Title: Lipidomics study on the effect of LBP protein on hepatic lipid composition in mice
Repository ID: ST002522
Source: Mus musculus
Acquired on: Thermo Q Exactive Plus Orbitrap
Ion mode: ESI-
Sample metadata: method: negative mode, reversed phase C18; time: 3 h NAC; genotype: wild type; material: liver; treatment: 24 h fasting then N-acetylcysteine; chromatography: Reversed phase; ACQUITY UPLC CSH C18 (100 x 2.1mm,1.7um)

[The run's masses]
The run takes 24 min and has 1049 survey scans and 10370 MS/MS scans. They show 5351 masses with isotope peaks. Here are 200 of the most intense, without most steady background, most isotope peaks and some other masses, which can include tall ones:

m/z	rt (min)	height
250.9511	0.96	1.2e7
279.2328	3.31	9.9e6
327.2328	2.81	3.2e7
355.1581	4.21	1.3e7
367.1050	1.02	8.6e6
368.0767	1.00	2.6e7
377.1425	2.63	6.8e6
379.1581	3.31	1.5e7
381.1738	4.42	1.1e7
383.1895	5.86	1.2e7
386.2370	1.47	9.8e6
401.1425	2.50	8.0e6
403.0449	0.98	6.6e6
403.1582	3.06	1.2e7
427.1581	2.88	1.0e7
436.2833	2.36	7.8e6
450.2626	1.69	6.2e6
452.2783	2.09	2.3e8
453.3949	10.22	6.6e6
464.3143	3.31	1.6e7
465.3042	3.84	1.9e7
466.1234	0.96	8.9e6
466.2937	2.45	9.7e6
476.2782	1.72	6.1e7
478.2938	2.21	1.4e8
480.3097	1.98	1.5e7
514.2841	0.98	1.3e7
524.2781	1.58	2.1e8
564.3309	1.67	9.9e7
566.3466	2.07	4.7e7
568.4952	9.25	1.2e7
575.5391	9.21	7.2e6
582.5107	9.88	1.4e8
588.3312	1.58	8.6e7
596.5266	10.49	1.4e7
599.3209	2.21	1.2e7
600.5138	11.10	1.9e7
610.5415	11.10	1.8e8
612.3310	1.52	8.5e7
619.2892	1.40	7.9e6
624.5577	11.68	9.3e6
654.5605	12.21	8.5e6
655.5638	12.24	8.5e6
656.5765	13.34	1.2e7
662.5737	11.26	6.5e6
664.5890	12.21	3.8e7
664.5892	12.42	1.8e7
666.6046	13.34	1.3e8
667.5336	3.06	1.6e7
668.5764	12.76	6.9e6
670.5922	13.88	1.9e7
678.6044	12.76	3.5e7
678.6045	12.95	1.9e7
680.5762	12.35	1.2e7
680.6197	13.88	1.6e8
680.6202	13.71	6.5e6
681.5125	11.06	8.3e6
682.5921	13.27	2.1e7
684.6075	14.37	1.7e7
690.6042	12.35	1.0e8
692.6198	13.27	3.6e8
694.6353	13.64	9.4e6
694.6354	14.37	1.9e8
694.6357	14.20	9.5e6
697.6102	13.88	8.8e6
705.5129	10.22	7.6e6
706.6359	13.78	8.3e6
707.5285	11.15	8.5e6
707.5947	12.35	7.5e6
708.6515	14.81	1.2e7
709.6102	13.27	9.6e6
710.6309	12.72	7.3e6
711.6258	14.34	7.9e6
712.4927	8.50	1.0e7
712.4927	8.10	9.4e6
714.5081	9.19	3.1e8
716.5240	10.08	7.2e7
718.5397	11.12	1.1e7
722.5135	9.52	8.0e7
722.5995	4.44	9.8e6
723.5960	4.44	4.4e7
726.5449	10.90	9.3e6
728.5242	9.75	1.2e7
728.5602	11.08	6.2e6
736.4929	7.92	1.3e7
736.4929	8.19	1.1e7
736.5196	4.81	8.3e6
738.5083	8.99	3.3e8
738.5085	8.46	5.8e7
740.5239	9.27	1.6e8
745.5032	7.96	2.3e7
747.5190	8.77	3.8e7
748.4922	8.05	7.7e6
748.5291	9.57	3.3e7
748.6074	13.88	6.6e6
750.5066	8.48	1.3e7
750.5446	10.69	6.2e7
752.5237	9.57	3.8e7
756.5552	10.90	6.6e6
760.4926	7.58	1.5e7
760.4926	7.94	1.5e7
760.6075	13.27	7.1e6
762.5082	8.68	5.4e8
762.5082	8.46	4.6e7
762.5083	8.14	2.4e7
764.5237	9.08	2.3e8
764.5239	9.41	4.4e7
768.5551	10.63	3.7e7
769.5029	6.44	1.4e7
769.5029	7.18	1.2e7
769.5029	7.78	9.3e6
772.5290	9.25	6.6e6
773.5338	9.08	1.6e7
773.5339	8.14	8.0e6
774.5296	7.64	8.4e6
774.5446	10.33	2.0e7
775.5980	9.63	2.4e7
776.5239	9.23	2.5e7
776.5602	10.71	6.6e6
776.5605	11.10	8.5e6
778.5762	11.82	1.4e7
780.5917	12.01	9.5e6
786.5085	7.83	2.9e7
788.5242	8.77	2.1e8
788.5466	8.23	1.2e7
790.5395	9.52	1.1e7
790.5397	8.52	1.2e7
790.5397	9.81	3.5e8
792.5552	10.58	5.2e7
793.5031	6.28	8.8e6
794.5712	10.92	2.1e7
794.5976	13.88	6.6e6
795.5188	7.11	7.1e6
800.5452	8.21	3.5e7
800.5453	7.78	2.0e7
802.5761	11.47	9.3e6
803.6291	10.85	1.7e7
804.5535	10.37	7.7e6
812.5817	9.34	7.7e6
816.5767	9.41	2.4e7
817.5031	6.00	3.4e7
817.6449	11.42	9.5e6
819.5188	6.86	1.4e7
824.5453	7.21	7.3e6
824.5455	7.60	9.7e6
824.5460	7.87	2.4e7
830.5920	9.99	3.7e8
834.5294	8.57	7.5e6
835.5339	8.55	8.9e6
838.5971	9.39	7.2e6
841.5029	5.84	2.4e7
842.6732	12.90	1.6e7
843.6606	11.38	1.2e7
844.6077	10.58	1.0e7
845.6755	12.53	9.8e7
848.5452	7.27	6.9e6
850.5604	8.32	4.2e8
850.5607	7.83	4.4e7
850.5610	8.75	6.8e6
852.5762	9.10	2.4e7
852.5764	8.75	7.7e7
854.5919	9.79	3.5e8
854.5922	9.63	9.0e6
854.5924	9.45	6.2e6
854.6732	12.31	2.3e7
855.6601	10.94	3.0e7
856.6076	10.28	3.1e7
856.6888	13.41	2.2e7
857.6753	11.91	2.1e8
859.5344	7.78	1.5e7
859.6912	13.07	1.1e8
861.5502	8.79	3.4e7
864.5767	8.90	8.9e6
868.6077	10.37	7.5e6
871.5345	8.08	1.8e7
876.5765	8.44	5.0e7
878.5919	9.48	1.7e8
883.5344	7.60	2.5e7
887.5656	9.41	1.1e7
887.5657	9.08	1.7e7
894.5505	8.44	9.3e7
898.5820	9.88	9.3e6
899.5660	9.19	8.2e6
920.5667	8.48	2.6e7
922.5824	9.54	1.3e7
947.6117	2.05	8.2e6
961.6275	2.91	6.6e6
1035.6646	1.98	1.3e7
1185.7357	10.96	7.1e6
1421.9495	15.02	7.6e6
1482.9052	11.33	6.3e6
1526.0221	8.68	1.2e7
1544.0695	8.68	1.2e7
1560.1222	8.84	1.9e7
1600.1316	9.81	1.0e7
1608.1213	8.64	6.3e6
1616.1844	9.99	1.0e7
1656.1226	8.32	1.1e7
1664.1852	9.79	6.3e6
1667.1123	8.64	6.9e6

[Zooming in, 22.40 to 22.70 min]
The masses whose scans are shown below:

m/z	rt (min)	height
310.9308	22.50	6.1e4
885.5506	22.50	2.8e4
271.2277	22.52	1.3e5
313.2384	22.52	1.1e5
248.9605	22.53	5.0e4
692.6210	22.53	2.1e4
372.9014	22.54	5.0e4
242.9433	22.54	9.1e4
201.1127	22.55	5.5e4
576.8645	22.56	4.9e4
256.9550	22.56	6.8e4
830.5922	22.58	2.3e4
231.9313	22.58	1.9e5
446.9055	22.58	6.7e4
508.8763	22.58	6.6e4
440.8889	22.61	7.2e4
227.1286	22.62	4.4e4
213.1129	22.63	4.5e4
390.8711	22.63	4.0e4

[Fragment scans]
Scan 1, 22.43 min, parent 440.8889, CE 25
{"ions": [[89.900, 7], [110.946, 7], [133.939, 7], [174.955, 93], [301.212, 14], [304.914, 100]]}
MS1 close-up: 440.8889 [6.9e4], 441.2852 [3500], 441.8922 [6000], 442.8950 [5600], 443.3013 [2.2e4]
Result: Likely inorganic or metal-containing ion. A better scan would help confirm this. (p = 0.78)

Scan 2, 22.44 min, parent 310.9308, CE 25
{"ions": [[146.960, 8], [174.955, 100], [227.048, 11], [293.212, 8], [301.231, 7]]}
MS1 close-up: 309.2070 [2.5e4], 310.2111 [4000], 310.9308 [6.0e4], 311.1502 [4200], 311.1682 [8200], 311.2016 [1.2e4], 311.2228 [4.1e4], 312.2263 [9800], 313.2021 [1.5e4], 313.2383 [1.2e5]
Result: Likely inorganic or metal-containing ion. (p = 0.80) The spectrum may be mixed.

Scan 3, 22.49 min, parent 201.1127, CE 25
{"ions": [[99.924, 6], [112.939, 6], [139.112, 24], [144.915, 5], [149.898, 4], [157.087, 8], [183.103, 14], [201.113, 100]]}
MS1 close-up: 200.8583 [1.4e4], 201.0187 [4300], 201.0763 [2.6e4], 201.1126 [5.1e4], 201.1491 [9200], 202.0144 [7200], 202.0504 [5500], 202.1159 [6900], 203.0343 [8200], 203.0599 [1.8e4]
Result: Ion formula C10H17O4-; adduct and structure open. A better scan would help confirm this. (p = 0.90) The spectrum may be mixed.
Assigned peaks: m/z 139.112 C9H15O- | m/z 157.087 C8H13O3- | m/z 183.103 C10H15O3- | m/z 201.113 C10H17O4- precursor

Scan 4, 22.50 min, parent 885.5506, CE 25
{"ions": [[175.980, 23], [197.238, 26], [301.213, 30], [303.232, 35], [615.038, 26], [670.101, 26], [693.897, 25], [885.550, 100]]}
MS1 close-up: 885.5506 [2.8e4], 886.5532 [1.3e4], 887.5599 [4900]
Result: Best ion formula, uncertain: C47H82O13P-.

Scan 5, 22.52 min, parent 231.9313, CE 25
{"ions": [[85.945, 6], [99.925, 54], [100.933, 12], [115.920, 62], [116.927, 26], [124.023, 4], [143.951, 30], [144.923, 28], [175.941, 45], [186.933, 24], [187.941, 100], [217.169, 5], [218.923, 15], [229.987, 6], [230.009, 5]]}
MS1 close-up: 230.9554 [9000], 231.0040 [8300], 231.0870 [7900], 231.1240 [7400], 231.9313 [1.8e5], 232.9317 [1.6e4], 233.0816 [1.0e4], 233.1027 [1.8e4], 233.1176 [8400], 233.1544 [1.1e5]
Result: Likely inorganic or metal-containing ion. (p = 0.80)

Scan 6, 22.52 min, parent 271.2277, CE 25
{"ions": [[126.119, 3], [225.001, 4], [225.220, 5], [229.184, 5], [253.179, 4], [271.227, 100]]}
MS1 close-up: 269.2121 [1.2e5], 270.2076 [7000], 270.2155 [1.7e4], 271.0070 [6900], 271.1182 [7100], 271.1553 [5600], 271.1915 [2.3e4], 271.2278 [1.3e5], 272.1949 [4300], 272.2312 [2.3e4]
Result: Ion formula C16H31O3-; adduct and structure open. A better scan would help confirm this.

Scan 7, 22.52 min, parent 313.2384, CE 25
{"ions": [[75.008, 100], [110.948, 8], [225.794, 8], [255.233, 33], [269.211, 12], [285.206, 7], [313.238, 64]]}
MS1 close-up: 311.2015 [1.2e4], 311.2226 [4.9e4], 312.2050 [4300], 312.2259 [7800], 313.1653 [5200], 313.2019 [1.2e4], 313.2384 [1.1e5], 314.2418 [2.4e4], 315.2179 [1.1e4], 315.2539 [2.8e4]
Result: Likely formula C18H34O4 ([M-H]-, ion C18H33O4-).

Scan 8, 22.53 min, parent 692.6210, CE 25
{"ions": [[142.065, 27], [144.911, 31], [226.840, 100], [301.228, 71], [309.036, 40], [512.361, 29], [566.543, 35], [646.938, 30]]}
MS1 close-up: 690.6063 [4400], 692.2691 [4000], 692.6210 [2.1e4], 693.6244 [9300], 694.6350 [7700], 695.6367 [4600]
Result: Best ion formula, uncertain: C43H82NO5-. A better scan would help confirm this. Much of the strong signal is not assigned to this ion.

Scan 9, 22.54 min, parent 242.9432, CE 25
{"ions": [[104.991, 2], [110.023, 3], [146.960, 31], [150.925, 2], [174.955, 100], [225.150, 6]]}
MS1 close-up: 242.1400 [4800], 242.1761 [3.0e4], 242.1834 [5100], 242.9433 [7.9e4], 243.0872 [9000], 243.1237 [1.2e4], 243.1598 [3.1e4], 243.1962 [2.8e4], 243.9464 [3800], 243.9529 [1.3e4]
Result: Likely inorganic or metal-containing ion. A better scan would help confirm this. (p = 0.78) The spectrum may be mixed.

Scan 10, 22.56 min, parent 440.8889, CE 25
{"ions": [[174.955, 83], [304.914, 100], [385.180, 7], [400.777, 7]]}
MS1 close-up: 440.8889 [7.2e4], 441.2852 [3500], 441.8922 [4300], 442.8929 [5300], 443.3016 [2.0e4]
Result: Likely inorganic or metal-containing ion. (p = 0.65)

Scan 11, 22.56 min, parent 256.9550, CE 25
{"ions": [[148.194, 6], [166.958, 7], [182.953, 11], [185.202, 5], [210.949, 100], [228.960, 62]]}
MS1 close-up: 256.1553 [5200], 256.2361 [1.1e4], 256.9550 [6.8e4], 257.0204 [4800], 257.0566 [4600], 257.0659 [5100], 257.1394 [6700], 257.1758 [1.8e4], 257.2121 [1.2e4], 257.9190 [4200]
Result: Likely inorganic or metal-containing ion. (p = 0.80)

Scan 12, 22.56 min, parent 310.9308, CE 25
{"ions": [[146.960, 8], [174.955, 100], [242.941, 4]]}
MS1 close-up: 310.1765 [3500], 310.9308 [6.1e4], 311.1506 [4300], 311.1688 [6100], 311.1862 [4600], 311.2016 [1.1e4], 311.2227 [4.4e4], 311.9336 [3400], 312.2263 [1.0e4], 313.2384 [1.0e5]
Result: Likely inorganic or metal-containing ion. (p = 0.80) The spectrum may be mixed.

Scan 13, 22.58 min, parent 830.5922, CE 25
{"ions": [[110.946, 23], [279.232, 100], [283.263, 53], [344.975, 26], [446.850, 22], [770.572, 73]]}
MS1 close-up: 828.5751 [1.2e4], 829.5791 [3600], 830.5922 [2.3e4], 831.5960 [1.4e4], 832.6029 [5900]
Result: Fragments are those of a phosphatidylcholine. Mass fits PC 18:0_18:2, C44H84NO8P, as [M+HCOO]-.
Assigned peaks: m/z 279.232 C18H31O2- | m/z 283.263 C18H35O2-

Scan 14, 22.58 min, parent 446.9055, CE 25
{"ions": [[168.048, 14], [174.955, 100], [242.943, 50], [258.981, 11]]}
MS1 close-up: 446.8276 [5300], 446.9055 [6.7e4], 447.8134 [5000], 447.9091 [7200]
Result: Likely inorganic or metal-containing ion. (p = 0.65)

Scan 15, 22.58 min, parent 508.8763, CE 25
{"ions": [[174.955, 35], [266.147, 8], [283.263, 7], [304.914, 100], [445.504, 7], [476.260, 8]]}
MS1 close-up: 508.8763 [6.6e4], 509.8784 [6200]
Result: Likely inorganic or metal-containing ion. (p = 0.65)

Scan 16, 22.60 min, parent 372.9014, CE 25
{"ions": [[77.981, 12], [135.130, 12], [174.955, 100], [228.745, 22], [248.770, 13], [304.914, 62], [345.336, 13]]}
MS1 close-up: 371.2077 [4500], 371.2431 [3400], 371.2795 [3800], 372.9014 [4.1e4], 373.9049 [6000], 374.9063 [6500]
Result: Likely inorganic or metal-containing ion. (p = 0.65)

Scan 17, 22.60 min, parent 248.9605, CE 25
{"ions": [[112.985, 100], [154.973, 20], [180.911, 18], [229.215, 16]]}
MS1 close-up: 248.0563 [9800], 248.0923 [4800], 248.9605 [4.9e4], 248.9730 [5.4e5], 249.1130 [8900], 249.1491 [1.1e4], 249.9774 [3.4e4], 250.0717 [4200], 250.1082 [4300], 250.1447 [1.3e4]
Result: Likely inorganic or metal-containing ion. (p = 0.65) The spectrum may be mixed.

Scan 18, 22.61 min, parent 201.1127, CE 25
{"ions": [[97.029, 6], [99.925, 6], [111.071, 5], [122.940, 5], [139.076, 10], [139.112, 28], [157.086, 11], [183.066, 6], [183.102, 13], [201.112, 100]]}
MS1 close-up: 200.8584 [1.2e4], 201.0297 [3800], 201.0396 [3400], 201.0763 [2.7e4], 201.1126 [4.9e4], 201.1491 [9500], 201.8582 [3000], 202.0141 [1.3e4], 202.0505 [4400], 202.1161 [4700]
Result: Best ion formula, uncertain: C10H17O4-. (p = 0.69) The spectrum may be mixed.
Assigned peaks: m/z 97.029 C5H5O2- | m/z 139.076 C8H11O2- | m/z 139.112 C9H15O- | m/z 157.086 C8H13O3- | m/z 183.102 C10H15O3- | m/z 201.112 C10H17O4- precursor

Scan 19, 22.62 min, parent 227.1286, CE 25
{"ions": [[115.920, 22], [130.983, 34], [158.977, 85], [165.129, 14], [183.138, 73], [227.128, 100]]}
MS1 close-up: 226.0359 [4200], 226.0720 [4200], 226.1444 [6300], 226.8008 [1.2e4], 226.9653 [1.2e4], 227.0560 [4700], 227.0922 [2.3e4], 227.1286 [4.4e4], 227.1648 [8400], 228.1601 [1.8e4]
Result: Ion formula C12H19O4-; adduct and structure open. The spectrum may be mixed.

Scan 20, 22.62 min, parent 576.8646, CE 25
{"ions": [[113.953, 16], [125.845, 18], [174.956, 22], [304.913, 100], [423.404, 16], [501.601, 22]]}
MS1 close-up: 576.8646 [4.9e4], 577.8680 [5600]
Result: Likely inorganic or metal-containing ion. (p = 0.65)

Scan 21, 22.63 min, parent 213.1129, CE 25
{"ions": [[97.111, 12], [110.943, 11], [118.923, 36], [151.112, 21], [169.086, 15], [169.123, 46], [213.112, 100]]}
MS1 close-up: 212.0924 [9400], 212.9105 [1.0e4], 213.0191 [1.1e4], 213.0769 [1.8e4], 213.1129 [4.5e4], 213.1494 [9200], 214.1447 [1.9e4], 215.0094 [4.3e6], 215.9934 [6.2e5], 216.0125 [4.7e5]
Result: Best ion formula, uncertain: C11H17O4-. The spectrum may be mixed.

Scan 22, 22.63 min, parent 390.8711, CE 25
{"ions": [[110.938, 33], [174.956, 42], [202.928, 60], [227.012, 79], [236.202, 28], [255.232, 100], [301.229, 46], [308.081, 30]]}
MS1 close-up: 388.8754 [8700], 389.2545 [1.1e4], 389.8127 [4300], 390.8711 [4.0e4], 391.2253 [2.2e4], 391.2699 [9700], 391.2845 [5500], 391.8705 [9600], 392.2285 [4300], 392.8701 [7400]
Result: Likely inorganic or metal-containing ion. A better scan would help confirm this. (p = 0.78)

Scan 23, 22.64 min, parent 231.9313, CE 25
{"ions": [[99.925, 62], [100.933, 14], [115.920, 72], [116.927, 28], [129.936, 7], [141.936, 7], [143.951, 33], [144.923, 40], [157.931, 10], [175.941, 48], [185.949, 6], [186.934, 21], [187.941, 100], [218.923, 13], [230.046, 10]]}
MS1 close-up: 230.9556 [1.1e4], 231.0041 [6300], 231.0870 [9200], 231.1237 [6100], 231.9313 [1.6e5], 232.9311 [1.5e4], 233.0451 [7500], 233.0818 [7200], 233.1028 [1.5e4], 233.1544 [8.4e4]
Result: Likely inorganic or metal-containing ion. (p = 0.80)

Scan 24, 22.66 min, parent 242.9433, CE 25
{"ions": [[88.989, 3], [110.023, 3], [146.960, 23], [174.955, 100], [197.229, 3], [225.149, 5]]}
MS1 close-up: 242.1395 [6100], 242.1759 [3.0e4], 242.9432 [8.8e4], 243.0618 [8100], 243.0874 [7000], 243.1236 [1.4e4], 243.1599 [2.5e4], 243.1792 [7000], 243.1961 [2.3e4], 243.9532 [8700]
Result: Likely inorganic or metal-containing ion. A better scan would help confirm this. (p = 0.78) The spectrum may be mixed.

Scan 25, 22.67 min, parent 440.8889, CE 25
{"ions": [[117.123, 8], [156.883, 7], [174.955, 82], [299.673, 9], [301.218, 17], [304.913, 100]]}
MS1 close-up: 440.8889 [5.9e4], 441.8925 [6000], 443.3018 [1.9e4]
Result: Likely inorganic or metal-containing ion. A better scan would help confirm this. (p = 0.78)

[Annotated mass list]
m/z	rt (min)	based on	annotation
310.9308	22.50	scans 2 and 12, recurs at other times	probably an inorganic or metal-containing ion (perhaps background, or a peak's tail)
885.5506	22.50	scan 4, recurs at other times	tentatively C47H82O13P- (perhaps background, or a peak's tail)
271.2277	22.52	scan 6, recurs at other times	probably C16H31O3- (perhaps background, or a peak's tail)
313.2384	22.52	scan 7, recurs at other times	probably C18H34O4 [M-H]- (perhaps background, or a peak's tail)
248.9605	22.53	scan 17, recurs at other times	probably an inorganic or metal-containing ion (perhaps background, or a peak's tail)
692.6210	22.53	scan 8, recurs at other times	tentatively C43H82NO5- (the spectrum may be mixed) (perhaps background, or a peak's tail)
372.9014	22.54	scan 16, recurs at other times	probably an inorganic or metal-containing ion (perhaps background, or a peak's tail)
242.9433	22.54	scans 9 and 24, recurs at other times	probably an inorganic or metal-containing ion (perhaps background, or a peak's tail)
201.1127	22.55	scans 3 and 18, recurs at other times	probably C10H17O4- (the spectrum may be mixed) (perhaps background, or a peak's tail)
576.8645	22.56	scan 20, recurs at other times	probably an inorganic or metal-containing ion (perhaps background, or a peak's tail)
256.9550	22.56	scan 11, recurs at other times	probably an inorganic or metal-containing ion (perhaps background, or a peak's tail)
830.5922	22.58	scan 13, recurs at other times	PC 18:0_18:2, C44H84NO8P [M+HCOO]- (perhaps background, or a peak's tail)
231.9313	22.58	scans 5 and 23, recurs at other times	probably an inorganic or metal-containing ion (perhaps background, or a peak's tail)
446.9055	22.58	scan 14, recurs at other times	probably an inorganic or metal-containing ion (perhaps background, or a peak's tail)
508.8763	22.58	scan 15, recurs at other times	probably an inorganic or metal-containing ion (perhaps background, or a peak's tail)
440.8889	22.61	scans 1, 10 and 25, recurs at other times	probably an inorganic or metal-containing ion (perhaps background, or a peak's tail)
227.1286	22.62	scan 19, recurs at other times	probably C12H19O4- (the spectrum may be mixed) (perhaps background, or a peak's tail)
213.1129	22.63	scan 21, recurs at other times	tentatively C11H17O4- (the spectrum may be mixed) (perhaps background, or a peak's tail)
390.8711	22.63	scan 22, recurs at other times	probably an inorganic or metal-containing ion (perhaps background, or a peak's tail)